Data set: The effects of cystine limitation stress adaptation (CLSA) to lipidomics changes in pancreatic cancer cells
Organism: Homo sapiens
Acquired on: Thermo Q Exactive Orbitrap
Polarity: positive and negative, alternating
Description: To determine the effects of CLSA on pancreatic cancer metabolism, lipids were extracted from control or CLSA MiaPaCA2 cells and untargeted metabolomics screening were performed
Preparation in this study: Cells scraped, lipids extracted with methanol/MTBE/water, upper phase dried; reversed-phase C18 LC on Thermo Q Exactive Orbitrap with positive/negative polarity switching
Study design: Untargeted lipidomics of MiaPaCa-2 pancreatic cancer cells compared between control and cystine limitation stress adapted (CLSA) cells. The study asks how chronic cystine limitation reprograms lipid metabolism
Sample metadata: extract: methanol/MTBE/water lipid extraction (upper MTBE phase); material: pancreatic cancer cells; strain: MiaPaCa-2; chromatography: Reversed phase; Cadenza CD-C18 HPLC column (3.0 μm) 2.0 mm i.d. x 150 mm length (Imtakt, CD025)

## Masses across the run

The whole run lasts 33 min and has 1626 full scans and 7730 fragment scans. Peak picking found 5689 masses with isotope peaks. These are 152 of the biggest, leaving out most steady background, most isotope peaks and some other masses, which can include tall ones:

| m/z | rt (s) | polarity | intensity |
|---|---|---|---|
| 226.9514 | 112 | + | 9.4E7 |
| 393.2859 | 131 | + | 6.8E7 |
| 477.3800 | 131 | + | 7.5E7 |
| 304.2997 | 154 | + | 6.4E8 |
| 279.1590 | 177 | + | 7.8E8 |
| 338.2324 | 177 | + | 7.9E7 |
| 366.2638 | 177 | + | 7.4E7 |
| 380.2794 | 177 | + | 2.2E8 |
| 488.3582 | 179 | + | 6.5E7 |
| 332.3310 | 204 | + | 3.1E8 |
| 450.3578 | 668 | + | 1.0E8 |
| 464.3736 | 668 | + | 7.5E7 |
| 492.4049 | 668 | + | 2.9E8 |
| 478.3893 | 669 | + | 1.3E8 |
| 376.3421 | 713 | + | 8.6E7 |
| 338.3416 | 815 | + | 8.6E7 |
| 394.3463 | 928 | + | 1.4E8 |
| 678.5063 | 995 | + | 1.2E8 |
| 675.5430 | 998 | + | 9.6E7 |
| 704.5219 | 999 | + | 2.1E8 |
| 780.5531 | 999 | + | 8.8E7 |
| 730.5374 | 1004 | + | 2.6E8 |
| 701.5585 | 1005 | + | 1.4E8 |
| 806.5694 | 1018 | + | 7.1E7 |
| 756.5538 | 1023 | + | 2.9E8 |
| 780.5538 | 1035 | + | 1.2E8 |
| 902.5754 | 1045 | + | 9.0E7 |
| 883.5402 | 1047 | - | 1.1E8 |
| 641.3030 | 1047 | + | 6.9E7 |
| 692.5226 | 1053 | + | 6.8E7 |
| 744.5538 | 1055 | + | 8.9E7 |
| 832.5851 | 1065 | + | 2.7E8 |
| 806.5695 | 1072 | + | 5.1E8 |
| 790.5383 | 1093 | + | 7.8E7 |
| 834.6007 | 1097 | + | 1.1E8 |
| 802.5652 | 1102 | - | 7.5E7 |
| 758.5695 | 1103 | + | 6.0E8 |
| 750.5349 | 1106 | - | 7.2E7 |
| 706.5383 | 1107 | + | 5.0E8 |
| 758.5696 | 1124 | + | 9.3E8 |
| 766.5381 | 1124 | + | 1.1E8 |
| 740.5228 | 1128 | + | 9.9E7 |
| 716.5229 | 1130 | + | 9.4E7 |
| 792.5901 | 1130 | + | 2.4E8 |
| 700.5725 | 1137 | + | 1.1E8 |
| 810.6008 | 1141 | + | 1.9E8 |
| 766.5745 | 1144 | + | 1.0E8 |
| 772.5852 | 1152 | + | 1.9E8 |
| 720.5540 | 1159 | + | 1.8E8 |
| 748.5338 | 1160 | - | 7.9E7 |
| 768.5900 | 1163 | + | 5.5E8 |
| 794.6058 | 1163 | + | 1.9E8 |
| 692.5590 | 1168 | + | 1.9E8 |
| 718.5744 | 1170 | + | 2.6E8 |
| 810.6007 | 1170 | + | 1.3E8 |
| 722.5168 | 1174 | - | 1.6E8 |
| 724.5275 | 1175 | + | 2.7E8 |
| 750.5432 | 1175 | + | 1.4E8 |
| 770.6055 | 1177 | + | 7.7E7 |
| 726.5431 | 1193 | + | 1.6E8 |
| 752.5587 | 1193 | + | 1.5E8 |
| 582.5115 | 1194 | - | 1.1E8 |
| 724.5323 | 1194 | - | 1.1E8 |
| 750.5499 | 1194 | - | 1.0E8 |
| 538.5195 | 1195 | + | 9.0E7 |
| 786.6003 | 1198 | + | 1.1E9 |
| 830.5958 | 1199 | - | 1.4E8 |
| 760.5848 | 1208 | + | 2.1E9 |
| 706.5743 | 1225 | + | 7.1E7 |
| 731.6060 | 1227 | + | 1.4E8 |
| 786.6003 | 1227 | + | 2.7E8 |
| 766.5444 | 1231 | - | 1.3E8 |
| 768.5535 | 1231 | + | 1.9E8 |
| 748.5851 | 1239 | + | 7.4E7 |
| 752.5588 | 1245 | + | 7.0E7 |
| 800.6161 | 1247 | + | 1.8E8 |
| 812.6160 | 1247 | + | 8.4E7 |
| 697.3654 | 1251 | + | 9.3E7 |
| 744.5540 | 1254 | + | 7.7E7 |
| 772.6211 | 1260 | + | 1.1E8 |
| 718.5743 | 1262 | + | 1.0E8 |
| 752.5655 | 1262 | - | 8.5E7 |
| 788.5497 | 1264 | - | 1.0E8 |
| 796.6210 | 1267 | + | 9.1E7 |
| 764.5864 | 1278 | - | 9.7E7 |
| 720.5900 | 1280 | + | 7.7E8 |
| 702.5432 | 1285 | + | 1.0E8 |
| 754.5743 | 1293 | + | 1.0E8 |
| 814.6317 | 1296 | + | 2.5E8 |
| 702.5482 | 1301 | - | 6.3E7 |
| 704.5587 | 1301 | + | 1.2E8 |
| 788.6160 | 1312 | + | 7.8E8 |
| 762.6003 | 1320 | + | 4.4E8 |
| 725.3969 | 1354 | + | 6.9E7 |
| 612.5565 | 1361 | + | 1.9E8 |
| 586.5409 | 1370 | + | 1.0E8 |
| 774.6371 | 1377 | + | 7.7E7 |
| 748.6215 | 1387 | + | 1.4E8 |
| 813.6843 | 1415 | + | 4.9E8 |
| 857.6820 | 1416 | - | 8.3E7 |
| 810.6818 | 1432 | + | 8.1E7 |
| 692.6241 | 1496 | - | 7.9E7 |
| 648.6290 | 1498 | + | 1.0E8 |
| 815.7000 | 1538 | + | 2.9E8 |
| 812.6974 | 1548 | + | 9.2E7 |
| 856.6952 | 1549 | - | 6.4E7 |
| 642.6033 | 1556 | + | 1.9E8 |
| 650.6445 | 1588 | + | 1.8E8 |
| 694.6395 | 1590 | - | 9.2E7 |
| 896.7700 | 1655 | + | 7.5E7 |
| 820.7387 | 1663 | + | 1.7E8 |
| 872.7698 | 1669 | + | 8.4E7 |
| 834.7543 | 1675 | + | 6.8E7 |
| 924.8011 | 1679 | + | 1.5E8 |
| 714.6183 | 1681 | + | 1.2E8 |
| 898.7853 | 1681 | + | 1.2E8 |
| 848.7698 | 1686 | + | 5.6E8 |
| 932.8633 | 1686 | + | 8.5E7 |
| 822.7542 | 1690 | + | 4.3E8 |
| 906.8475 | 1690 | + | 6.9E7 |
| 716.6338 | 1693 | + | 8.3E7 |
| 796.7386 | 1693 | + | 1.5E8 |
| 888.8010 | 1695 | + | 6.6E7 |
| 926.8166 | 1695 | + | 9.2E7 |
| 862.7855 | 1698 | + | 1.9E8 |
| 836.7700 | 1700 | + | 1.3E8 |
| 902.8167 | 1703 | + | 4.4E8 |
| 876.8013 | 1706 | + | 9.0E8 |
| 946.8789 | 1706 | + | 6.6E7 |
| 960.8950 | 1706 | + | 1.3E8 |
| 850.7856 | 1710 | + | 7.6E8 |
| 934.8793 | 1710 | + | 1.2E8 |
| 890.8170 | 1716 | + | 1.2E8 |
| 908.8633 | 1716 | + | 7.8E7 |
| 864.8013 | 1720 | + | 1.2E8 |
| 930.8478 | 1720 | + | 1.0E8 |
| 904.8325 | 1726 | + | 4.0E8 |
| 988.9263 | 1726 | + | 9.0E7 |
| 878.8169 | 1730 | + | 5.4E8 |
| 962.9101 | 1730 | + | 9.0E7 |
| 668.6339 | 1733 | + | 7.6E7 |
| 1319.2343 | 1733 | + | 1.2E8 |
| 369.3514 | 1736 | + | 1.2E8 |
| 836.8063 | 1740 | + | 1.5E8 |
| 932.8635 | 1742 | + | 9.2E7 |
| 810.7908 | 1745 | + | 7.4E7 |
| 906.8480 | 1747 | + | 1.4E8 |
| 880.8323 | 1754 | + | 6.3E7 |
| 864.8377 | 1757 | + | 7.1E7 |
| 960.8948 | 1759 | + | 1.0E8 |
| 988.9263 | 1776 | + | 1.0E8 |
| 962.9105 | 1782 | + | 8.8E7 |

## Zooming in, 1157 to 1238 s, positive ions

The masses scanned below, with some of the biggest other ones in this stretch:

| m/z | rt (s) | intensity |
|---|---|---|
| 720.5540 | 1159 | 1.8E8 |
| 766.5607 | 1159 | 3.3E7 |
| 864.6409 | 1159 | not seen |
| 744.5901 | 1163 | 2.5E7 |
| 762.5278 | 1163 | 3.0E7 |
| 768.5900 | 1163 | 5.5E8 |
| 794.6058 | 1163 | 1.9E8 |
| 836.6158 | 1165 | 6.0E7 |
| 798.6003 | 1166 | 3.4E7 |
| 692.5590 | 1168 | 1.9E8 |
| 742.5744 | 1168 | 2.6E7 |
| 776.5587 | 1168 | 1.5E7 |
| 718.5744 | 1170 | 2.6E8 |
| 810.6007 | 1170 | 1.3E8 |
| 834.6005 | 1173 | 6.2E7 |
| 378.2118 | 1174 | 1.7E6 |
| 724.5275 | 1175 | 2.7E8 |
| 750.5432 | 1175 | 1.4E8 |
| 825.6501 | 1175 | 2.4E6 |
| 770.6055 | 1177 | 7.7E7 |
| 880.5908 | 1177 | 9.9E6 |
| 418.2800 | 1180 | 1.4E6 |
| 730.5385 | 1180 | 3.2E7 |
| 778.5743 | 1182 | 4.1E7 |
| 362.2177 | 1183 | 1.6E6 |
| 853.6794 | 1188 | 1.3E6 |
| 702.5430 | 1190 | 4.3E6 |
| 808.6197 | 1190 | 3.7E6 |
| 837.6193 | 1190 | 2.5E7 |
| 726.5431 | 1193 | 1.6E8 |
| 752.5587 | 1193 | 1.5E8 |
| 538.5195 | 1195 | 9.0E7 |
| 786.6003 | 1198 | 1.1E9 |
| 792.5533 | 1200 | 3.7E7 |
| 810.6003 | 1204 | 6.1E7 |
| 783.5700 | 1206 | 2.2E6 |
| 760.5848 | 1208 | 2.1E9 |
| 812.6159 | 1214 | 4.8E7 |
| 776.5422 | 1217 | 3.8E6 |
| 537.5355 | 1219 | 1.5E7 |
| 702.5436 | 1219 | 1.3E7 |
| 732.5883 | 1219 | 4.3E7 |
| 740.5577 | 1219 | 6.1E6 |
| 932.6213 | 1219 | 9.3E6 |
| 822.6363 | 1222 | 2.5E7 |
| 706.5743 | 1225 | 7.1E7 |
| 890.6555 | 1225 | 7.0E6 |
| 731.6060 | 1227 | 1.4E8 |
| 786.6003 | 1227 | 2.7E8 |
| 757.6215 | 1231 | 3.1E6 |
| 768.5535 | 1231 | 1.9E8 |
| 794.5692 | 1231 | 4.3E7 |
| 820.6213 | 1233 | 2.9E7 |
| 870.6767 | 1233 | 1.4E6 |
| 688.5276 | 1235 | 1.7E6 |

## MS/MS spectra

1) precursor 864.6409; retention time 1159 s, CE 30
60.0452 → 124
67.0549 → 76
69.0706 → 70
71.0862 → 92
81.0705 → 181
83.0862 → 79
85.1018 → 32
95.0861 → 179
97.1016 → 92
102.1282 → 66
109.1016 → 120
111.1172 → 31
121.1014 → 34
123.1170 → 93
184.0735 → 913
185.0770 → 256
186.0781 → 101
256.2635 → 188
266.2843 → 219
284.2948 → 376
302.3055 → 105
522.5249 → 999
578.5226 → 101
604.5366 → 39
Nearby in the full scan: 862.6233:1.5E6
Low-mass fragments fit 123.1170 C9H15+, 109.1016 C8H13+, 102.1282 C6H16N+, 97.1016 C7H13+, 95.0861 C7H11+, 83.0862 C6H11+, 81.0705 C6H9+, 71.0862 C5H11+, 69.0706 C5H9+, 67.0549 C5H7+, 60.0452 C2H6NO+. Formula: undetermined. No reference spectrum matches.

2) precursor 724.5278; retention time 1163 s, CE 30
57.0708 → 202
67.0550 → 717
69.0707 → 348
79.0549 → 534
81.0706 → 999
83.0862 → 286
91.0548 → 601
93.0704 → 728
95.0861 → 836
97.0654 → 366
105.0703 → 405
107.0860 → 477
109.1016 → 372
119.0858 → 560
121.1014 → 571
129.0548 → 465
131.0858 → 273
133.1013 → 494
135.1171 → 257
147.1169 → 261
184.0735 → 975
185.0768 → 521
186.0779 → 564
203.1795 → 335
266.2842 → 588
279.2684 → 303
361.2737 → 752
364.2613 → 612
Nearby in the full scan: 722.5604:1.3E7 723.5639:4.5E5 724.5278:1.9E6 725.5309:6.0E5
The ion is C41H75NO7P+. Confidence 0.99. Class: Glycerophospholipids.
Peak assignments:
- m/z 57.0708 C4H9+
- m/z 67.0550 C5H7+
- m/z 69.0707 C5H9+
- m/z 79.0549 C6H7+
- m/z 81.0706 C6H9+
- m/z 83.0862 C6H11+
- m/z 91.0548 C7H7+
- m/z 93.0704 C7H9+
- m/z 95.0861 C7H11+
- m/z 97.0654 C6H9O+
- m/z 105.0703 C8H9+
- m/z 107.0860 C8H11+
- m/z 109.1016 C8H13+
- m/z 119.0858 C9H11+
- m/z 121.1014 C9H13+
- m/z 129.0548 C6H9O3+
- m/z 131.0858 C10H11+
- m/z 133.1013 C10H13+
- m/z 135.1171 C10H15+
- m/z 147.1169 C11H15+
- m/z 184.0735 C5H15NO4P+
- m/z 203.1795 C15H23+
- m/z 266.2842 C18H36N+
- m/z 279.2684 C19H35O+
- m/z 361.2737 C23H37O3+
- m/z 364.2613 C18H39NO4P+

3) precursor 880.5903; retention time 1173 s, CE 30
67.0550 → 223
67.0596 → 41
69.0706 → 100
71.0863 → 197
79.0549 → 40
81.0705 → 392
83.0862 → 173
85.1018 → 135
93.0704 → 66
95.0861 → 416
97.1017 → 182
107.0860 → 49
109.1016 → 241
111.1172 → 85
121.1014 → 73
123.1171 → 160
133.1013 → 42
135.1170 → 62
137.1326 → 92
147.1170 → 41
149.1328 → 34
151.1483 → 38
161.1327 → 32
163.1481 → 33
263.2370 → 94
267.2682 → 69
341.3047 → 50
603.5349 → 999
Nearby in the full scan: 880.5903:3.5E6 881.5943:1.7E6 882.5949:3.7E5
Lipid: PI 36:2 (C45H83O13P, [M+NH4]+).
Peak assignments:
- m/z 67.0550 C5H7+
- m/z 69.0706 C5H9+
- m/z 71.0863 C5H11+
- m/z 81.0705 C6H9+
- m/z 83.0862 C6H11+
- m/z 85.1018 C6H13+
- m/z 93.0704 C7H9+
- m/z 95.0861 C7H11+
- m/z 97.1017 C7H13+
- m/z 107.0860 C8H11+
- m/z 109.1016 C8H13+
- m/z 111.1172 C8H15+
- m/z 121.1014 C9H13+
- m/z 123.1171 C9H15+
- m/z 133.1013 C10H13+
- m/z 135.1170 C10H15+
- m/z 137.1326 C10H17+
- m/z 147.1170 C11H15+
- m/z 263.2370 C18H31O+
- m/z 267.2682 C18H35O+
- m/z 341.3047 C21H41O3+
- m/z 603.5349 C39H71O4+

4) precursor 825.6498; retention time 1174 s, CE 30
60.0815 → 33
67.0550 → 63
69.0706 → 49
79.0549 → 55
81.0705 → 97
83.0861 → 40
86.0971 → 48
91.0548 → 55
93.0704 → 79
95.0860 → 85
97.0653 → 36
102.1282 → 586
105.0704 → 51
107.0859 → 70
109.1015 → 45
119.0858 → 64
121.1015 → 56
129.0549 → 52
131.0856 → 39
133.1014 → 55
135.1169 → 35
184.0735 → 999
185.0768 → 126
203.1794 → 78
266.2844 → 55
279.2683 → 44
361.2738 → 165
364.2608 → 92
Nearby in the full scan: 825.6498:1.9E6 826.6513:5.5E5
Low-mass fragments fit 133.1014 C10H13+, 129.0549 C6H9O3+, 121.1015 C9H13+, 119.0858 C9H11+, 107.0859 C8H11+, 105.0704 C8H9+, 102.1282 C6H16N+, 95.0860 C7H11+, 93.0704 C7H9+, 91.0548 C7H7+, 81.0705 C6H9+, 79.0549 C6H7+, 67.0550 C5H7+. Formula: undetermined. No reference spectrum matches.

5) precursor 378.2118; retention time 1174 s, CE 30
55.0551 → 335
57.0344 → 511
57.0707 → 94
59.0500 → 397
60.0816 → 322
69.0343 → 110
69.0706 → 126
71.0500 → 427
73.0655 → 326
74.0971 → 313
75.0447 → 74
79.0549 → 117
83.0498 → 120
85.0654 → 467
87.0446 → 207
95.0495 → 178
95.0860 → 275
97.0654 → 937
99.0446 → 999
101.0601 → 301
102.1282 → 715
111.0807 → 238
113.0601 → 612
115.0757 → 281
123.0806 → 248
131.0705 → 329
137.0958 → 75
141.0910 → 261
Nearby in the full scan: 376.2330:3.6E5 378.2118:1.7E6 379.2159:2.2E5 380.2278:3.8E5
Tentative composition C17H32NO8+. Confidence 0.63.
Peak assignments:
- m/z 55.0551 C4H7+
- m/z 57.0344 C3H5O+
- m/z 57.0707 C4H9+
- m/z 59.0500 C3H7O+
- m/z 69.0343 C4H5O+
- m/z 69.0706 C5H9+
- m/z 71.0500 C4H7O+
- m/z 73.0655 C4H9O+
- m/z 75.0447 C3H7O2+
- m/z 79.0549 C6H7+
- m/z 83.0498 C5H7O+
- m/z 85.0654 C5H9O+
- m/z 87.0446 C4H7O2+
- m/z 95.0495 C6H7O+
- m/z 95.0860 C7H11+
- m/z 97.0654 C6H9O+
- m/z 99.0446 C5H7O2+
- m/z 101.0601 C5H9O2+
- m/z 111.0807 C7H11O+
- m/z 113.0601 C6H9O2+
- m/z 115.0757 C6H11O2+
- m/z 123.0806 C8H11O+
- m/z 131.0705 C6H11O3+
- m/z 137.0958 C9H13O+
- m/z 141.0910 C8H13O2+

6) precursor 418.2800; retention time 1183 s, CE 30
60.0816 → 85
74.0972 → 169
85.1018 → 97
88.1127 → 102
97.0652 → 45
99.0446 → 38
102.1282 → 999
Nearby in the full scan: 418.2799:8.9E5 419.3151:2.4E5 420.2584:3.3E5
Tentative composition C21H40NO7+. The call may need more than this one scan. Confidence 0.58.
Peak assignments:
- m/z 85.1018 C6H13+
- m/z 97.0652 C6H9O+

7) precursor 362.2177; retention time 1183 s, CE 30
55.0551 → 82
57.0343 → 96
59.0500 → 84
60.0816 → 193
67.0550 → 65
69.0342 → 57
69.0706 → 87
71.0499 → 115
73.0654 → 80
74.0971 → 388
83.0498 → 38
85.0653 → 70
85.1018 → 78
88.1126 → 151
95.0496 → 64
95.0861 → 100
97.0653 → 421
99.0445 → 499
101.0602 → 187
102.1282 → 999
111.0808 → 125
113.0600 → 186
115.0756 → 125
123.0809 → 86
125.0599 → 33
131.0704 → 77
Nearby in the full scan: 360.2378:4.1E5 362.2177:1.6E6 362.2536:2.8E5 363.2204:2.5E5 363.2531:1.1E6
Tentative composition C17H32NO7+. Confidence 0.88.
Peak assignments:
- m/z 55.0551 C4H7+
- m/z 57.0343 C3H5O+
- m/z 59.0500 C3H7O+
- m/z 67.0550 C5H7+
- m/z 69.0342 C4H5O+
- m/z 69.0706 C5H9+
- m/z 71.0499 C4H7O+
- m/z 73.0654 C4H9O+
- m/z 85.0653 C5H9O+
- m/z 85.1018 C6H13+
- m/z 95.0496 C6H7O+
- m/z 95.0861 C7H11+
- m/z 97.0653 C6H9O+
- m/z 99.0445 C5H7O2+
- m/z 101.0602 C5H9O2+
- m/z 111.0808 C7H11O+
- m/z 113.0600 C6H9O2+
- m/z 115.0756 C6H11O2+
- m/z 123.0809 C8H11O+
- m/z 131.0704 C6H11O3+

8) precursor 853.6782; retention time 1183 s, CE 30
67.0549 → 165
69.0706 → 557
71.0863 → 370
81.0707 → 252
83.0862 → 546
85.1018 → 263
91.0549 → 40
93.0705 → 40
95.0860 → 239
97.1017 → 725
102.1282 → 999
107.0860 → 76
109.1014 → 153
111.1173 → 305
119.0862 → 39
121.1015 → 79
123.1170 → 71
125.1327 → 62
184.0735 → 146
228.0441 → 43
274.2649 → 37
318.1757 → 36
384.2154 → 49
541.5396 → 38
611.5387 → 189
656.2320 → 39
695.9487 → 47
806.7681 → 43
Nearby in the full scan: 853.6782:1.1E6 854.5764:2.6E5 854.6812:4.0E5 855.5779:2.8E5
Low-mass fragments fit 125.1327 C9H17+, 123.1170 C9H15+, 121.1015 C9H13+, 111.1173 C8H15+, 109.1014 C8H13+, 107.0860 C8H11+, 102.1282 C6H16N+, 97.1017 C7H13+, 95.0860 C7H11+, 85.1018 C6H13+, 83.0862 C6H11+, 81.0707 C6H9+, 71.0863 C5H11+, 69.0706 C5H9+, 67.0549 C5H7+. Formula: undetermined. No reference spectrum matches.

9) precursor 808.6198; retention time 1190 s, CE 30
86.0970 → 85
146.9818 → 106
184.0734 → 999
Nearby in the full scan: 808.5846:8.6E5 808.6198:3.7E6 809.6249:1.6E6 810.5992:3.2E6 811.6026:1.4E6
Tentative composition C47H87NO7P+.
Peak assignments:
- m/z 86.0970 C5H12N+
- m/z 184.0734 C5H15NO4P+

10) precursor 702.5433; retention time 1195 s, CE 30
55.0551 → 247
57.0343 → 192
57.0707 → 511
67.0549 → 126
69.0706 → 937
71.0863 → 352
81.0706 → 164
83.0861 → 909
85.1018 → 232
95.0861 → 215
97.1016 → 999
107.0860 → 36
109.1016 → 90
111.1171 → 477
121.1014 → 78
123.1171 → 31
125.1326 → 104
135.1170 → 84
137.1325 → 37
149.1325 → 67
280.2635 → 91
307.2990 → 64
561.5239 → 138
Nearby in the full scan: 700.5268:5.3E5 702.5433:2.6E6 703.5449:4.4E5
The ion is C39H77NO7P+. Confidence 0.99. Class: Glycerophospholipids.
Peak assignments:
- m/z 55.0551 C4H7+
- m/z 57.0343 C3H5O+
- m/z 57.0707 C4H9+
- m/z 67.0549 C5H7+
- m/z 69.0706 C5H9+
- m/z 71.0863 C5H11+
- m/z 81.0706 C6H9+
- m/z 83.0861 C6H11+
- m/z 85.1018 C6H13+
- m/z 95.0861 C7H11+
- m/z 97.1016 C7H13+
- m/z 109.1016 C8H13+
- m/z 111.1171 C8H15+
- m/z 121.1014 C9H13+
- m/z 125.1326 C9H17+
- m/z 135.1170 C10H15+
- m/z 149.1325 C11H17+
- m/z 280.2635 C18H34NO+
- m/z 307.2990 C21H39O+
- m/z 561.5239 C37H69O3+

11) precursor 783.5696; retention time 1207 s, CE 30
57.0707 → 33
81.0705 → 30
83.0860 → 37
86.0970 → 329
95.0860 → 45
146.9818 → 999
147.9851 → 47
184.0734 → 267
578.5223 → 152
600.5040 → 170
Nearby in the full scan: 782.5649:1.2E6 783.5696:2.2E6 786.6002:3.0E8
A weak lead: PC 34:1, C42H82NO8P, [M+Na]+. What was isolated is the M+1 isotope of that ion. Confidence 0.59.

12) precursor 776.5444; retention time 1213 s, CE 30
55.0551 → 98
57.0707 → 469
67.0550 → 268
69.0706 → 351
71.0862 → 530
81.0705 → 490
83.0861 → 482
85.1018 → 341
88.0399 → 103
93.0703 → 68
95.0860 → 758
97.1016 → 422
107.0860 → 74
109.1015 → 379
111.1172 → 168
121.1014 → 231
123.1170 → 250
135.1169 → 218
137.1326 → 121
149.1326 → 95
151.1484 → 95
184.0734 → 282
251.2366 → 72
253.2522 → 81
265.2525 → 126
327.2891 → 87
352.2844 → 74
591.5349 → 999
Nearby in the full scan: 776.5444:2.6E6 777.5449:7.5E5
Level 3: PS 35:1 | C41H78NO10P | [M+H]+. Sum composition; the individual chains are not resolved.
Peak assignments:
- m/z 55.0551 C4H7+
- m/z 57.0707 C4H9+
- m/z 67.0550 C5H7+
- m/z 69.0706 C5H9+
- m/z 71.0862 C5H11+
- m/z 81.0705 C6H9+
- m/z 83.0861 C6H11+
- m/z 85.1018 C6H13+
- m/z 88.0399 C3H6NO2+
- m/z 93.0703 C7H9+
- m/z 95.0860 C7H11+
- m/z 97.1016 C7H13+
- m/z 107.0860 C8H11+
- m/z 109.1015 C8H13+
- m/z 111.1172 C8H15+
- m/z 121.1014 C9H13+
- m/z 123.1170 C9H15+
- m/z 135.1169 C10H15+
- m/z 137.1326 C10H17+
- m/z 149.1326 C11H17+
- m/z 151.1484 C11H19+
- m/z 251.2366 C17H31O+
- m/z 253.2522 C17H33O+
- m/z 265.2525 C18H33O+
- m/z 327.2891 C20H39O3+
- m/z 352.2844 C21H38NO3+
- m/z 591.5349 C38H71O4+

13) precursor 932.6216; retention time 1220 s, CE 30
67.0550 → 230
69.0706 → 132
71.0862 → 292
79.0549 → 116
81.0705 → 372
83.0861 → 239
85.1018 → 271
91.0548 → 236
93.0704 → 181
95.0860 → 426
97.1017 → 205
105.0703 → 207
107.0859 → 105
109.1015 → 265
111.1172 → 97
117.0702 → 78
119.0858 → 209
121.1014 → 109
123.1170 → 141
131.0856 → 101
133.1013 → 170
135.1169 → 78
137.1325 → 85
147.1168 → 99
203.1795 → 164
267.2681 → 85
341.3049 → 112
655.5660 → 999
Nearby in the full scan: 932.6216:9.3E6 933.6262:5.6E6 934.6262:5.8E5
phosphatidylinositol; PI 40:4; C49H87O13P; [M+NH4]+.
Peak assignments:
- m/z 67.0550 C5H7+
- m/z 69.0706 C5H9+
- m/z 71.0862 C5H11+
- m/z 79.0549 C6H7+
- m/z 81.0705 C6H9+
- m/z 83.0861 C6H11+
- m/z 85.1018 C6H13+
- m/z 91.0548 C7H7+
- m/z 93.0704 C7H9+
- m/z 95.0860 C7H11+
- m/z 97.1017 C7H13+
- m/z 105.0703 C8H9+
- m/z 107.0859 C8H11+
- m/z 109.1015 C8H13+
- m/z 111.1172 C8H15+
- m/z 117.0702 C9H9+
- m/z 119.0858 C9H11+
- m/z 121.1014 C9H13+
- m/z 123.1170 C9H15+
- m/z 131.0856 C10H11+
- m/z 133.1013 C10H13+
- m/z 135.1169 C10H15+
- m/z 137.1325 C10H17+
- m/z 147.1168 C11H15+
- m/z 203.1795 C15H23+
- m/z 267.2681 C18H35O+
- m/z 341.3049 C21H41O3+
- m/z 655.5660 C43H75O4+

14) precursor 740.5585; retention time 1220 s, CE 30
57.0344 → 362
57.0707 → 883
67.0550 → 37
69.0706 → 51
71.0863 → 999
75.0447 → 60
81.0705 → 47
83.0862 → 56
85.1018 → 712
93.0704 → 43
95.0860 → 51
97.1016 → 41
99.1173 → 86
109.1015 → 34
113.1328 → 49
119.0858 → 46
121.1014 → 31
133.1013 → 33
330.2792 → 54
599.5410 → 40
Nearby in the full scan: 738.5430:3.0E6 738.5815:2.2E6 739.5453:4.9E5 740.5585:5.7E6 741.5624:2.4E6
Lipid PC O-32:1 (C40H80NO7P, [M+Na]+); chains and positions are not fixed. Another ion of the same compound would help confirm this. Confidence 0.91.
Peak assignments:
- m/z 57.0344 C3H5O+
- m/z 57.0707 C4H9+
- m/z 69.0706 C5H9+
- m/z 71.0863 C5H11+
- m/z 75.0447 C3H7O2+
- m/z 81.0705 C6H9+
- m/z 83.0862 C6H11+
- m/z 85.1018 C6H13+
- m/z 93.0704 C7H9+
- m/z 95.0860 C7H11+
- m/z 97.1016 C7H13+
- m/z 99.1173 C7H15+
- m/z 113.1328 C8H17+
- m/z 119.0858 C9H11+
- m/z 330.2792 C22H36NO+

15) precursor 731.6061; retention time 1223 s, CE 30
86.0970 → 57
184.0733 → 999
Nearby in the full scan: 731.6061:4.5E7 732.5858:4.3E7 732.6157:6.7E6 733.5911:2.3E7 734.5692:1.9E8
Fragments are those of a sphingomyelin. Mass fits SM 36:1;O2, C41H83N2O6P, as [M+H]+.
Peak assignments:
- m/z 86.0970 C5H12N+
- m/z 184.0733 C5H15NO4P+

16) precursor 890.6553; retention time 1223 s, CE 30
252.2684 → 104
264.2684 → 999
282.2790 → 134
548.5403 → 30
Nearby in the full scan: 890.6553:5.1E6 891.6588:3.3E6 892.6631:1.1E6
Likely formula C48H91NO13 ([M+H]+, ion C48H92NO13+). Confidence 0.99. Class: Sphingolipids.
Peak assignments:
- m/z 252.2684 C17H34N+
- m/z 264.2684 C18H34N+
- m/z 282.2790 C18H36NO+

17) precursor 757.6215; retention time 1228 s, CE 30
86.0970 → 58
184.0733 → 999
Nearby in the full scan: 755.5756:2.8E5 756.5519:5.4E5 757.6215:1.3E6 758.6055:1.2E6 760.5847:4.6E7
sphingomyelin; SM 38:2;O2; C43H85N2O6P; [M+H]+.
Peak assignments:
- m/z 86.0970 C5H12N+
- m/z 184.0733 C5H15NO4P+

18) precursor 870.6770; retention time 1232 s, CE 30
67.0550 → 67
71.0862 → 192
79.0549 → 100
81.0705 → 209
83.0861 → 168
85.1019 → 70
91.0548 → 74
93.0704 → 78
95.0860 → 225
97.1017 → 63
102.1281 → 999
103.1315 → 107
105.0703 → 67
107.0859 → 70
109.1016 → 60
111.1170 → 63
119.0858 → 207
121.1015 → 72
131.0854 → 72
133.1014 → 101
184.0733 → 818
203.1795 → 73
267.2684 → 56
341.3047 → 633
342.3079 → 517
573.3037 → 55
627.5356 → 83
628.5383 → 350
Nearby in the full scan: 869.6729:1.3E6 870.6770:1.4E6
Low-mass fragments fit 133.1014 C10H13+, 131.0854 C10H11+, 121.1015 C9H13+, 119.0858 C9H11+, 111.1170 C8H15+, 109.1016 C8H13+, 107.0859 C8H11+, 105.0703 C8H9+, 102.1281 C6H16N+, 97.1017 C7H13+, 95.0860 C7H11+, 93.0704 C7H9+, 91.0548 C7H7+, 85.1019 C6H13+, 83.0861 C6H11+, 81.0705 C6H9+, 79.0549 C6H7+, 71.0862 C5H11+, 67.0550 C5H7+. Formula: undetermined. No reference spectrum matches.

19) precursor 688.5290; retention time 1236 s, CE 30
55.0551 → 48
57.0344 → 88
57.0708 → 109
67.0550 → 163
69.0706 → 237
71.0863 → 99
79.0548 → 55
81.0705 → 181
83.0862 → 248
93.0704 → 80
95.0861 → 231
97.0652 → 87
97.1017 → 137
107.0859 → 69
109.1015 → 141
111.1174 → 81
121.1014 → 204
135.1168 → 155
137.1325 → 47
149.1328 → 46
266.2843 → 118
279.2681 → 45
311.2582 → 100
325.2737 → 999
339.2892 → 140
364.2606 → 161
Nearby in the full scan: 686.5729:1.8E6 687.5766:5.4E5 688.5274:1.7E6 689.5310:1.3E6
Likely formula C38H74NO7P ([M+H]+, ion C38H75NO7P+). Confidence 0.95. Class: Glycerophospholipids.
Peak assignments:
- m/z 55.0551 C4H7+
- m/z 57.0344 C3H5O+
- m/z 57.0708 C4H9+
- m/z 67.0550 C5H7+
- m/z 69.0706 C5H9+
- m/z 71.0863 C5H11+
- m/z 79.0548 C6H7+
- m/z 81.0705 C6H9+
- m/z 83.0862 C6H11+
- m/z 93.0704 C7H9+
- m/z 95.0861 C7H11+
- m/z 97.0652 C6H9O+
- m/z 97.1017 C7H13+
- m/z 107.0859 C8H11+
- m/z 109.1015 C8H13+
- m/z 111.1174 C8H15+
- m/z 121.1014 C9H13+
- m/z 135.1168 C10H15+
- m/z 137.1325 C10H17+
- m/z 149.1328 C11H17+
- m/z 266.2843 C18H36N+
- m/z 279.2681 C19H35O+
- m/z 311.2582 C19H35O3+
- m/z 325.2737 C20H37O3+
- m/z 339.2892 C21H39O3+
- m/z 364.2606 C18H39NO4P+

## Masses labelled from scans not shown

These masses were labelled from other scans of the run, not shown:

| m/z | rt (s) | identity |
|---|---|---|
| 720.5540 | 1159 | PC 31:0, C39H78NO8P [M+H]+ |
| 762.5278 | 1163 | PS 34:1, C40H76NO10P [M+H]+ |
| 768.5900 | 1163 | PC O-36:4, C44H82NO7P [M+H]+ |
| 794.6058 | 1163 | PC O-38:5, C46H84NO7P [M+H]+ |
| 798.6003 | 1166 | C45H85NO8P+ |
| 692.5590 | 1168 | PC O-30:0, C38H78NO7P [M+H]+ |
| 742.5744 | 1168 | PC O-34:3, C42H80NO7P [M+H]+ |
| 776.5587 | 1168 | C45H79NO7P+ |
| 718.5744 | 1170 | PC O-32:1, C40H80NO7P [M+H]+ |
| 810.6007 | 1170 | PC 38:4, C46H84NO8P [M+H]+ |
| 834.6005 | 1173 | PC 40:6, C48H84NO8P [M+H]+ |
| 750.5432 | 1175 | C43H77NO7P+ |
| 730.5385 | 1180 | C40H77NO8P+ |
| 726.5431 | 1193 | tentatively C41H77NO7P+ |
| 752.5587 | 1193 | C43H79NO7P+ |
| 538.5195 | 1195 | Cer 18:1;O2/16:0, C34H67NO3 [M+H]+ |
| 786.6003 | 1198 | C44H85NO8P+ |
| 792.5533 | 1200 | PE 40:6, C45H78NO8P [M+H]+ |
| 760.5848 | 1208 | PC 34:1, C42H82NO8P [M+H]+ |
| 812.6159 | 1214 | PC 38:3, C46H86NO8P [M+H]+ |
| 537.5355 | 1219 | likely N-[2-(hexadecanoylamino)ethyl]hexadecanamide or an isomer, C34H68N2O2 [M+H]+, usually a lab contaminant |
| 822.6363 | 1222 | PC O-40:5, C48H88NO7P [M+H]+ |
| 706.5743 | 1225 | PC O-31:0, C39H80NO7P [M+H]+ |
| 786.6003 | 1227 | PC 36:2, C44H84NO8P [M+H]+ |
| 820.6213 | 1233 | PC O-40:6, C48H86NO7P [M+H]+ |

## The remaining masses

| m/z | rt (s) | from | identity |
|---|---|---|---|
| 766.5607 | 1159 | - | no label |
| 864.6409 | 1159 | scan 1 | no label |
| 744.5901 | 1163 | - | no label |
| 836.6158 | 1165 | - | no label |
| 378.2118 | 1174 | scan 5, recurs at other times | tentatively C17H32NO8+ (perhaps background, or a peak's tail) |
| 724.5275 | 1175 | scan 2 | C41H75NO7P+ |
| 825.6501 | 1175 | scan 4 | no label |
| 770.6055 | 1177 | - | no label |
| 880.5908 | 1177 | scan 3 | PI 36:2, C45H83O13P [M+NH4]+ |
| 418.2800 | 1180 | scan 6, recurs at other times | tentatively C21H40NO7+ (perhaps background, or a peak's tail) |
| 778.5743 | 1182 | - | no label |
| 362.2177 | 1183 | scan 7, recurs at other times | tentatively C17H32NO7+ (perhaps background, or a peak's tail) |
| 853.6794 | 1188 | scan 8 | no label |
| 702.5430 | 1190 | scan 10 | C39H77NO7P+ |
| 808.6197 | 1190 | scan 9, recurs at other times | tentatively C47H87NO7P+ (perhaps background, or a peak's tail) |
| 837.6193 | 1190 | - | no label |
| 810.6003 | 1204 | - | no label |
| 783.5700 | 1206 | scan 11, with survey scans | probably an isotope peak of 782.5671 |
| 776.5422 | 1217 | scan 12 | PS 35:1, C41H78NO10P [M+H]+ |
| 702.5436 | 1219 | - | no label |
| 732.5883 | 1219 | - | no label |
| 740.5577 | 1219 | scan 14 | likely PC O-32:1, C40H80NO7P [M+Na]+ |
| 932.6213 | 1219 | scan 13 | PI 40:4, C49H87O13P [M+NH4]+ |
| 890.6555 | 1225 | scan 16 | probably C48H91NO13 [M+H]+ |
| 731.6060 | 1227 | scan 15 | SM 36:1;O2, C41H83N2O6P [M+H]+ |
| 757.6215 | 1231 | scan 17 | SM 38:2;O2, C43H85N2O6P [M+H]+ |
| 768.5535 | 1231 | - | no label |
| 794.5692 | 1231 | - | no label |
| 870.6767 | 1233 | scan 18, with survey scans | probably an isotope peak of 869.6735 |
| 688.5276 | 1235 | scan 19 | probably C38H74NO7P [M+H]+ |